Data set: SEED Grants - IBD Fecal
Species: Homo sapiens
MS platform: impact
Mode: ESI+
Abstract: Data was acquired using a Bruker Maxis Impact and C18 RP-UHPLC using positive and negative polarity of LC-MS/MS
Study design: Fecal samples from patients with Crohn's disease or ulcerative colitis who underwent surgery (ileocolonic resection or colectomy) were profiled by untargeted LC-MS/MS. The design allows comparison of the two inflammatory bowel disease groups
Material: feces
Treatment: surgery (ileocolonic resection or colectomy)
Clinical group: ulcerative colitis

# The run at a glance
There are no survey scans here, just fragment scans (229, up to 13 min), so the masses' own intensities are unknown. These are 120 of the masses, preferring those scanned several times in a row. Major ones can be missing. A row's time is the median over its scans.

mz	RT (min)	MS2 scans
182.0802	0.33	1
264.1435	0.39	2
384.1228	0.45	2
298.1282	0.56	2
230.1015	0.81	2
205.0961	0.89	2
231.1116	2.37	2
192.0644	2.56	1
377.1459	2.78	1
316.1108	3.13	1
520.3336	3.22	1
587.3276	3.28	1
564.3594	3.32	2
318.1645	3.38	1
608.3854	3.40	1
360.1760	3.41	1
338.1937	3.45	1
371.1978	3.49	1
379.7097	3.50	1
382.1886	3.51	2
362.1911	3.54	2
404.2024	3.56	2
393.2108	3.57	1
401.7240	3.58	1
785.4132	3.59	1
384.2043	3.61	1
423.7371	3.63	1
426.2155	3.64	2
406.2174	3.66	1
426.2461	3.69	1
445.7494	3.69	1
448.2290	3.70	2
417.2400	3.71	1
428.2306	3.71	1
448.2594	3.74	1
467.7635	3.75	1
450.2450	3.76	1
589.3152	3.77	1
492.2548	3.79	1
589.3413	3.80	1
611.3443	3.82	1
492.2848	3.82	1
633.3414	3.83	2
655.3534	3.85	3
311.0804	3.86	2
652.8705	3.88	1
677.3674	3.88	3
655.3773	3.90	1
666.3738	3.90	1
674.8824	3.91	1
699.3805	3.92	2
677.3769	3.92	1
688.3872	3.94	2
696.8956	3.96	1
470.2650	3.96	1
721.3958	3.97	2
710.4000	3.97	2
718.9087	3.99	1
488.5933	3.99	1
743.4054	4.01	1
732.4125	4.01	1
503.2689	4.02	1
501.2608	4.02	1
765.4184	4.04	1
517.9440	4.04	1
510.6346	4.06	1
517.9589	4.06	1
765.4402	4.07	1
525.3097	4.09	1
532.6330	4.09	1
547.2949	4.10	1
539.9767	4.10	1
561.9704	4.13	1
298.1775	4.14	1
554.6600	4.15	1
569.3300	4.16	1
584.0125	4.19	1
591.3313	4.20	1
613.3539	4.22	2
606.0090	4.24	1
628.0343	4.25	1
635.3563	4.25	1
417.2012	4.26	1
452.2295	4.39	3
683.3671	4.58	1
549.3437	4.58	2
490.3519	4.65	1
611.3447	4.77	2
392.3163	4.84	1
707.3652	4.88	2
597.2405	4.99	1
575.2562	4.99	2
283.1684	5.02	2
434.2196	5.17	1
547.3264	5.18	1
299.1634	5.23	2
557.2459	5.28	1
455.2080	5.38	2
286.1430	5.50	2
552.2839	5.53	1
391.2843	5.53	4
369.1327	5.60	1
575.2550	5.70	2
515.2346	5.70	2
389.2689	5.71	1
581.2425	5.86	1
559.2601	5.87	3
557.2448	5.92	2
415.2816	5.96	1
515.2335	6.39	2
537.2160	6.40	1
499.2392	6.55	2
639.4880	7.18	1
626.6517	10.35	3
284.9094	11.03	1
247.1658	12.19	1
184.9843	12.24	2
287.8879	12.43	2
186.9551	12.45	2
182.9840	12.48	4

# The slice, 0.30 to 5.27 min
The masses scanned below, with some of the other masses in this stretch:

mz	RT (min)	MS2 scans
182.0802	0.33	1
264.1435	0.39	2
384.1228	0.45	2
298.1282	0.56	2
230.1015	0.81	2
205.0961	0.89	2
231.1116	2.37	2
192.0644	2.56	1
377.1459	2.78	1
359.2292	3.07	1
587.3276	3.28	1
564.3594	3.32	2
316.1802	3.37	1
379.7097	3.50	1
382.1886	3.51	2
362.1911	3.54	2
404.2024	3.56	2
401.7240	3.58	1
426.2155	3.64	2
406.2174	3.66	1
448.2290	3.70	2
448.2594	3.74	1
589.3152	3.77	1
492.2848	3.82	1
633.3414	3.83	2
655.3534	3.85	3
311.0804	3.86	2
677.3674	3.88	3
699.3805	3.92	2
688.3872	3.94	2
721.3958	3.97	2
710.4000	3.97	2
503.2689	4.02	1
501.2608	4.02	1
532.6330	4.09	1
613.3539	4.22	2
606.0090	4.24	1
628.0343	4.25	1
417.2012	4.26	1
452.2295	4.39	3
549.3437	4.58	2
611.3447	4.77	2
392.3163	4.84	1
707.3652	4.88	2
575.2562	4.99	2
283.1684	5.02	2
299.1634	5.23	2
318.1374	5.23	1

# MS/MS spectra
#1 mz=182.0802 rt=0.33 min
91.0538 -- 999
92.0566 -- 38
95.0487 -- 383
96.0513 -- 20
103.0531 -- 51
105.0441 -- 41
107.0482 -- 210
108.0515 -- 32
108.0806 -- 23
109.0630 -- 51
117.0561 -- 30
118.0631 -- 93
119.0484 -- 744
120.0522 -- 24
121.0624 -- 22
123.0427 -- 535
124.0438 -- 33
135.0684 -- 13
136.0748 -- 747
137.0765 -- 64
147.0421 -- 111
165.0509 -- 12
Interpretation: Tyrosine, C9H11NO3, [M+H]+, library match (level 2). SMILES NC(Cc1ccc(O)cc1)C(=O)O.
Peaks: 91.0538: C7H7+ benzyl/tropylium; 95.0487: C6H7O+ (*c1ccc(O)cc1); 103.0531: C8H7+ (loss of CH5NO3); 107.0482: C7H7O+ hydroxybenzyl; 109.0630: C7H9O+ (*Cc1ccc(O)cc1); 119.0484: C8H7O+ (loss of CH5NO2); 123.0427: C7H7O2+ (loss of C2H5NO); 136.0748: C8H10NO+ tyrosine immonium; 147.0421: C9H7O2+ (loss of H2O + NH3)

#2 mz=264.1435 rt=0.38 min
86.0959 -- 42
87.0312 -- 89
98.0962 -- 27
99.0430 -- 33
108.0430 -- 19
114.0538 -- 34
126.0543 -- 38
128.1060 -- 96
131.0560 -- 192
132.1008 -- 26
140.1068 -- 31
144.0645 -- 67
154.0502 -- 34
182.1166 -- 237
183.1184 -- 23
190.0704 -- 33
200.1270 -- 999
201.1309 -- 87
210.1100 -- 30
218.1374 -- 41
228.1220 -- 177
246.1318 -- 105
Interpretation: Ion C11H22NO6+, likely [M+H]+ of C11H21NO6; structure open. Confidence 0.99.
Possible structures for C11H21NO6 [M+H]+ (probability): CC(C)CC(NCC(=O)C(O)C(O)CO)C(=O)O 19%; CC(C)CC(NCC1(O)OCC(O)C1O)C(=O)O (in silico) 16%; something else 65%
Peaks: 86.0959: C5H12N+; 128.1060: C7H14NO+; 144.0645: C6H10NO3+; 182.1166: C10H16NO2+; 200.1270: C10H18NO3+ (loss of CH2O2 + H2O); 218.1374: C10H20NO4+ (loss of CH2O2); 228.1220: C11H18NO4+ (loss of 2 H2O); 246.1318: C11H20NO5+ (loss of H2O)

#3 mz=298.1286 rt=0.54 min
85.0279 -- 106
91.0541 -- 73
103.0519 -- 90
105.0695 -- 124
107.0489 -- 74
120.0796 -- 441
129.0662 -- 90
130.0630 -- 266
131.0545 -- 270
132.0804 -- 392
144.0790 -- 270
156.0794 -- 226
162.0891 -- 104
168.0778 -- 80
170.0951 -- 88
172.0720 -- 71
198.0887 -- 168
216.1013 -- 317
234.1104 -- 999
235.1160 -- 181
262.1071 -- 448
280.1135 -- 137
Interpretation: Ion C14H20NO6+, likely [M+H]+ of C14H19NO6; structure open. Confidence 0.98.
Possible structures for C14H19NO6 [M+H]+ (probability): O=C(O)C(Cc1ccccc1)NCC1(O)OCC(O)C1O 28%; O=CC(NC(Cc1ccccc1)C(=O)O)C(O)C(O)CO (in silico) 5%; O=C(O)C(Cc1ccccc1)N=CC(O)C(O)C(O)CO (in silico) 3%; something else 64%
Peaks: 85.0279: C4H5O2+; 91.0541: C7H7+; 105.0695: C8H9+; 107.0489: C7H7O+; 120.0796: C8H10N+; 132.0804: C9H10N+; 144.0790: C10H10N+; 156.0794: C11H10N+; 170.0951: C12H12N+; 198.0887: C10H14O4+•; 216.1013: C13H14NO2+; 234.1104: C13H16NO3+ (loss of CH2O2 + H2O); 262.1071: C14H16NO4+ (loss of 2 H2O)

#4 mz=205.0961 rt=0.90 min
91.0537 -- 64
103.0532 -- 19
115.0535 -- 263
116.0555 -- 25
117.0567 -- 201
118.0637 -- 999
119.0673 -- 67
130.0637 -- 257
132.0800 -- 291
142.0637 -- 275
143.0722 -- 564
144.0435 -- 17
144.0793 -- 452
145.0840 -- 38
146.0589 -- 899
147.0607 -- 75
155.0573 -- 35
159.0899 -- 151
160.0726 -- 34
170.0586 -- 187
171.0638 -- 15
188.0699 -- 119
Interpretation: Tryptophan, C11H12N2O2, [M+H]+, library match (level 2). SMILES NC(Cc1c[nH]c2ccccc12)C(=O)O.
Peaks: 91.0537: C7H7+; 115.0535: C9H7+ (loss of C2H6N2O2); 117.0567: C8H7N+•; 118.0637: C8H8N+ (*c1c[nH]c2ccccc12); 130.0637: C9H8N+ indolylmethyl (quinolinium); 132.0800: C9H10N+ (*Cc1c[nH]c2ccccc12); 142.0637: C10H8N+ (loss of CH5NO2); 143.0722: C10H9N+•; 144.0793: C10H10N+ (loss of CH3NO2); 146.0589: C9H8NO+ (loss of C2H5NO); 159.0899: C10H11N2+ tryptophan immonium; 170.0586: C11H8NO+ (loss of H2O + NH3); 188.0699: C11H10NO2+ (loss of NH3)

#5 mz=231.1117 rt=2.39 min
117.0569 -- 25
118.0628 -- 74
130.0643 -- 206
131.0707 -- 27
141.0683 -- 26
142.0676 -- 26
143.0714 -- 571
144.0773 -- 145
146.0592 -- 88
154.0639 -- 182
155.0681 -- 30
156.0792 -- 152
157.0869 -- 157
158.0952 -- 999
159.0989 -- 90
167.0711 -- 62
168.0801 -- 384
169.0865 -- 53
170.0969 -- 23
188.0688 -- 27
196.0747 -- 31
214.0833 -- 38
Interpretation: C13H14N2O2, seen as [M+H]+. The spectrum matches Tetrahydroharman-3-carboxylic acid, c1cccc2c3c([nH]c12)C(C)NC(C(=O)O)C3 (MSI level 2).
Peaks: 130.0643: C9H8N+ indolylmethyl (quinolinium); 143.0714: C10H9N+•; 146.0592: C9H8NO+ (loss of C4H7NO); 154.0639: C11H8N+ (loss of C2H7NO2); 156.0792: C11H10N+ (loss of C2H5NO2); 157.0869: C11H11N+•; 158.0952: C11H12N+ (loss of C2H3NO2); 168.0801: C12H10N+ (loss of CH5NO2); 188.0688: C11H10NO2+ (loss of C2H5N); 196.0747: C13H10NO+ (loss of H2O + NH3)

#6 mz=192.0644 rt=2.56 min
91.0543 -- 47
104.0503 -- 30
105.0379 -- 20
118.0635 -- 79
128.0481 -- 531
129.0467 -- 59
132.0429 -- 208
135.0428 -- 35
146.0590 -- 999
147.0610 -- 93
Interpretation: [M+H]+ of (2-oxo-2,3-dihydro-1H-indol-3-yl)acetic acid (C10H9NO3); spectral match. O=C(O)CC1C(O)=Nc2ccccc21 Alternative with the same formula: 2-oxo-1,2,3,4-tetrahydroquinoline-4-carboxylic acid (O=C1CC(C(=O)O)c2ccccc2N1).
Peaks: 91.0543: C7H7+; 118.0635: C8H8N+ (loss of C2H2O3); 128.0481: C9H6N+ (loss of CH2O2 + H2O); 132.0429: C8H6NO+ (loss of C2H4O2); 146.0590: C9H8NO+ (loss of CH2O2)

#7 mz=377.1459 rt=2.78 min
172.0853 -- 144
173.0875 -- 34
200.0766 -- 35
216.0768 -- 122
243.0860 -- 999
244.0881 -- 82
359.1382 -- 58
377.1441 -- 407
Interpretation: C17H20N4O6, seen as [M+H]+. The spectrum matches Riboflavin, Cc1cc2nc3c(=O)[nH]c(=O)nc-3n(CC(O)C(O)C(O)CO)c2cc1C (MSI level 2).
Peaks: 172.0853: C10H10N3+; 377.1441: precursor

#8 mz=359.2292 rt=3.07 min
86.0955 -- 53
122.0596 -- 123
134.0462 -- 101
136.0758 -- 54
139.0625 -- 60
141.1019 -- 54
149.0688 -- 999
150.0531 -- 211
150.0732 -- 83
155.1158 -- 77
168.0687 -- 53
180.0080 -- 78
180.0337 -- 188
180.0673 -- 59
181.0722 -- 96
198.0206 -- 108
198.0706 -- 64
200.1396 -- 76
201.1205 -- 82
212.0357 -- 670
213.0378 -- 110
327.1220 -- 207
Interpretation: Best ion formula, uncertain: C16H31N4O5+. The call may need more than this one scan.

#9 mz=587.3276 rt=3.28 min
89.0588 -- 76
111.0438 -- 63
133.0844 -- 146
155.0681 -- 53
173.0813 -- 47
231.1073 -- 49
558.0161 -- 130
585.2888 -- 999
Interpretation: Best ion formula, uncertain: C26H51O14+. This ion alone may not settle the call. Some main peaks are unassigned, so the spectrum may be mixed.

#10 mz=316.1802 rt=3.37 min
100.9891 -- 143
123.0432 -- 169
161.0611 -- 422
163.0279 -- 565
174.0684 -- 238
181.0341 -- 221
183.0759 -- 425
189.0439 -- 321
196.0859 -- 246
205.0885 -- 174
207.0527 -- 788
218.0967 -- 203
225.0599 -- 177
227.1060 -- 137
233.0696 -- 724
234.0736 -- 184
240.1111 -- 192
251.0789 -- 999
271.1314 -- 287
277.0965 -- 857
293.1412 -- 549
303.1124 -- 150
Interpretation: Likely calcium adduct ion: CaC15H29N2ONa+. Confidence 0.69.

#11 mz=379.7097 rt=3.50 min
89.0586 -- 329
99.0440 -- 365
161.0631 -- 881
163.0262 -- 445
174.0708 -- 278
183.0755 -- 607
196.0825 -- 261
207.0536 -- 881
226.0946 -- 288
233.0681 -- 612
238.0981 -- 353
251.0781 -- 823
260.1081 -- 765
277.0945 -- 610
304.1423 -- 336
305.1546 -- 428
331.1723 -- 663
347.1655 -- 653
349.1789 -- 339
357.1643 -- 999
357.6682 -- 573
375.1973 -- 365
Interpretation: Low-mass fragments fit 99.0440 C5H7O2+, 89.0586 C4H9O2+. Commonly read as 89.0586 (polyethylene glycol unit), though other structures fit. No confident formula. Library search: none.

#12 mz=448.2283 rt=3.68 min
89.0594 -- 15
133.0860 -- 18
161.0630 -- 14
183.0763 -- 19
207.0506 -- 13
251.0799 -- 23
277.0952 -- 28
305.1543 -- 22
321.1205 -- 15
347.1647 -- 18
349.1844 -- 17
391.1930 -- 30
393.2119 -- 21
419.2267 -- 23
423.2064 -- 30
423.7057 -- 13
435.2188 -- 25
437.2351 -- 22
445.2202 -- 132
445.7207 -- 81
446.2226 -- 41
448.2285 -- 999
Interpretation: Low-mass fragments fit 133.0860 C6H13O3+, 89.0594 C4H9O2+. No confident formula. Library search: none.

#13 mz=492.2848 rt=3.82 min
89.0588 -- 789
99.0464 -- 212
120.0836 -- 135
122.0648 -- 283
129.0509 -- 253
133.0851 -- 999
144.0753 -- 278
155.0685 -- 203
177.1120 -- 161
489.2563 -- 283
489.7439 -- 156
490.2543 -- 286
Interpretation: Low-mass fragments fit 144.0753 C5H10N3O2+, 89.0588 C4H9O2+. Commonly read as 89.0588 (polyethylene glycol unit), though other structures fit. No confident formula. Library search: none.

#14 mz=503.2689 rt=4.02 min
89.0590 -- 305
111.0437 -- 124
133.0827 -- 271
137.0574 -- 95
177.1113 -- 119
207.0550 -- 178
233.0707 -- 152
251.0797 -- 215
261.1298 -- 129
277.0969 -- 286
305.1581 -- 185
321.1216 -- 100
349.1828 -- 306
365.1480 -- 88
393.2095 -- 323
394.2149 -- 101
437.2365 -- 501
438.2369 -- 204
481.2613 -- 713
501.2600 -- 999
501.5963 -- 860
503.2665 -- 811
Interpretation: Low-mass fragments fit 111.0437 C6H7O2+, 89.0590 C4H9O2+. Commonly read as 89.0590 (polyethylene glycol unit), though other structures fit. No confident formula. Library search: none.

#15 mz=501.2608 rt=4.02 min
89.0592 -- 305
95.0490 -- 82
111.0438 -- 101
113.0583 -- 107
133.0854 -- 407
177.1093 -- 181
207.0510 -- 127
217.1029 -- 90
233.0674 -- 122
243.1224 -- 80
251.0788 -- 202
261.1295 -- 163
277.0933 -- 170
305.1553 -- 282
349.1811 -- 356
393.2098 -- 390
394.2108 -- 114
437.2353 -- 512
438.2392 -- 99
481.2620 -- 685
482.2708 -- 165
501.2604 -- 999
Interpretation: Low-mass fragments fit 133.0854 C6H13O3+, 111.0438 C6H7O2+, 95.0490 C6H7O+, 89.0592 C4H9O2+. Commonly read as 133.0854 (polyethylene glycol unit), 89.0592 (polyethylene glycol unit), though other structures fit. No confident formula. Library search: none.

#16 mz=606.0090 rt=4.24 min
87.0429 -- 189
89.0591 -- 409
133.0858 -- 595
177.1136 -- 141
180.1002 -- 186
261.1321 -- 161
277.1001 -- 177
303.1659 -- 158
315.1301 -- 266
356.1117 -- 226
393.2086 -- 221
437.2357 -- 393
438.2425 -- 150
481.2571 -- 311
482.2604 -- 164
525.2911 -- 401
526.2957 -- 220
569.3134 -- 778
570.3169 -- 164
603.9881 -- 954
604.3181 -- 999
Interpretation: Low-mass fragments fit 133.0858 C6H13O3+, 89.0591 C4H9O2+, 87.0429 C4H7O2+. Commonly read as 133.0858 (polyethylene glycol unit), 89.0591 (polyethylene glycol unit), though other structures fit. No confident formula. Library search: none.

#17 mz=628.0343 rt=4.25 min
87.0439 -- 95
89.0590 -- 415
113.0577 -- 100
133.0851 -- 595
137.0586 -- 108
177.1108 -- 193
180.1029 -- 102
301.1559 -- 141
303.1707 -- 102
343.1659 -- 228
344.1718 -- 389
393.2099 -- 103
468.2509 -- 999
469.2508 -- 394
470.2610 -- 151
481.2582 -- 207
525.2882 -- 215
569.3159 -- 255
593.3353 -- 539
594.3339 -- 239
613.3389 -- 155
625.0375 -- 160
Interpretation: Low-mass fragments fit 89.0590 C4H9O2+, 87.0439 C4H7O2+. Commonly read as 89.0590 (polyethylene glycol unit), though other structures fit. No confident formula. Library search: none.

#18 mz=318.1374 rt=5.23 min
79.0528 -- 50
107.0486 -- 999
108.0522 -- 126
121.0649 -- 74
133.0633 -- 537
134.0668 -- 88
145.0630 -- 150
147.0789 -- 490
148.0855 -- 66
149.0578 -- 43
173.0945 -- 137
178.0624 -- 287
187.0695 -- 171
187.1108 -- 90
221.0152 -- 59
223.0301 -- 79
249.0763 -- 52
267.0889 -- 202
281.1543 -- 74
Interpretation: Low-mass fragments fit 148.0855 C8H10N3+, 121.0649 C8H9O+. No confident formula. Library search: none.

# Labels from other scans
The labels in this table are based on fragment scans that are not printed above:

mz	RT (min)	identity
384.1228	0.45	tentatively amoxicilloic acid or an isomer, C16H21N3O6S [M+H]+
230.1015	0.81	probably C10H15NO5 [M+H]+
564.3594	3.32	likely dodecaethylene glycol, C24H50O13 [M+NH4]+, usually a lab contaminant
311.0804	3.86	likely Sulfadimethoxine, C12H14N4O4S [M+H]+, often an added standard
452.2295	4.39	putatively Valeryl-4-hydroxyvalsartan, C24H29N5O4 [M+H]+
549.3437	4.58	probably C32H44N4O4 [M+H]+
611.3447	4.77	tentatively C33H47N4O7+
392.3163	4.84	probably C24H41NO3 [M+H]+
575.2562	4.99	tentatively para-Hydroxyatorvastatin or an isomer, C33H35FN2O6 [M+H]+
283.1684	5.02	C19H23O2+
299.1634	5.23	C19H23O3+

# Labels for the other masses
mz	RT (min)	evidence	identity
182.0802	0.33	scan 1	putatively Tyrosine, C9H11NO3 [M+H]+
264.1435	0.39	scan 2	probably C11H21NO6 [M+H]+
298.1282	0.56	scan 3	probably C14H19NO6 [M+H]+
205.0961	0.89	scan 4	putatively Tryptophan, C11H12N2O2 [M+H]+
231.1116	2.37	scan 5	putatively Tetrahydroharman-3-carboxylic acid, C13H14N2O2 [M+H]+
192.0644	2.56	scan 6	putatively (2-oxo-2,3-dihydro-1H-indol-3-yl)acetic acid or an isomer, C10H9NO3 [M+H]+
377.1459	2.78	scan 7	putatively Riboflavin, C17H20N4O6 [M+H]+
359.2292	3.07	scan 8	tentatively C16H31N4O5+
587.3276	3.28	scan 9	tentatively C26H51O14+ (the spectrum may be mixed)
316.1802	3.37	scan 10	probably a calcium adduct ion
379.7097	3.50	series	probably a PEG-type polymer or detergent, one of a series with steps of C2H4O
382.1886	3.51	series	probably a PEG-type polymer or detergent, one of a series with steps of C2H4O
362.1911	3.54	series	probably a PEG-type polymer or detergent, one of a series with steps of C2H4O
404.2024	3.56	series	probably a PEG-type polymer or detergent, one of a series with steps of C2H4O
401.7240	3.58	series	probably a PEG-type polymer or detergent, one of a series with steps of C2H4O
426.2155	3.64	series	probably a PEG-type polymer or detergent, one of a series with steps of C2H4O
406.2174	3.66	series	probably a PEG-type polymer or detergent, one of a series with steps of C2H4O
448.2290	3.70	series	probably a PEG-type polymer or detergent, one of a series with steps of C2H4O
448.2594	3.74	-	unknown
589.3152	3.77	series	probably a PEG-type polymer or detergent, one of a series with steps of C2H4O
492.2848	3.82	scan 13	unknown
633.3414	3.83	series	probably a PEG-type polymer or detergent, one of a series with steps of C2H4O
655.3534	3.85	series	probably a PEG-type polymer or detergent, one of a series with steps of C2H4O
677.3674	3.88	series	probably a PEG-type polymer or detergent, one of a series with steps of C2H4O
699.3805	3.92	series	probably a PEG-type polymer or detergent, one of a series with steps of C2H4O
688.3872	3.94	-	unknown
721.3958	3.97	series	probably a PEG-type polymer or detergent, one of a series with steps of C2H4O
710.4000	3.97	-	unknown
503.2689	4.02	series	probably a PEG-type polymer or detergent, one of a series with steps of C2H4O
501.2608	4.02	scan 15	unknown
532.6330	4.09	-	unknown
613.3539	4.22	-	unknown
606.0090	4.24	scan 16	unknown
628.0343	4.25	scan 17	unknown
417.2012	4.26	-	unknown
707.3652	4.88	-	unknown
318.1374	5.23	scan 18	unknown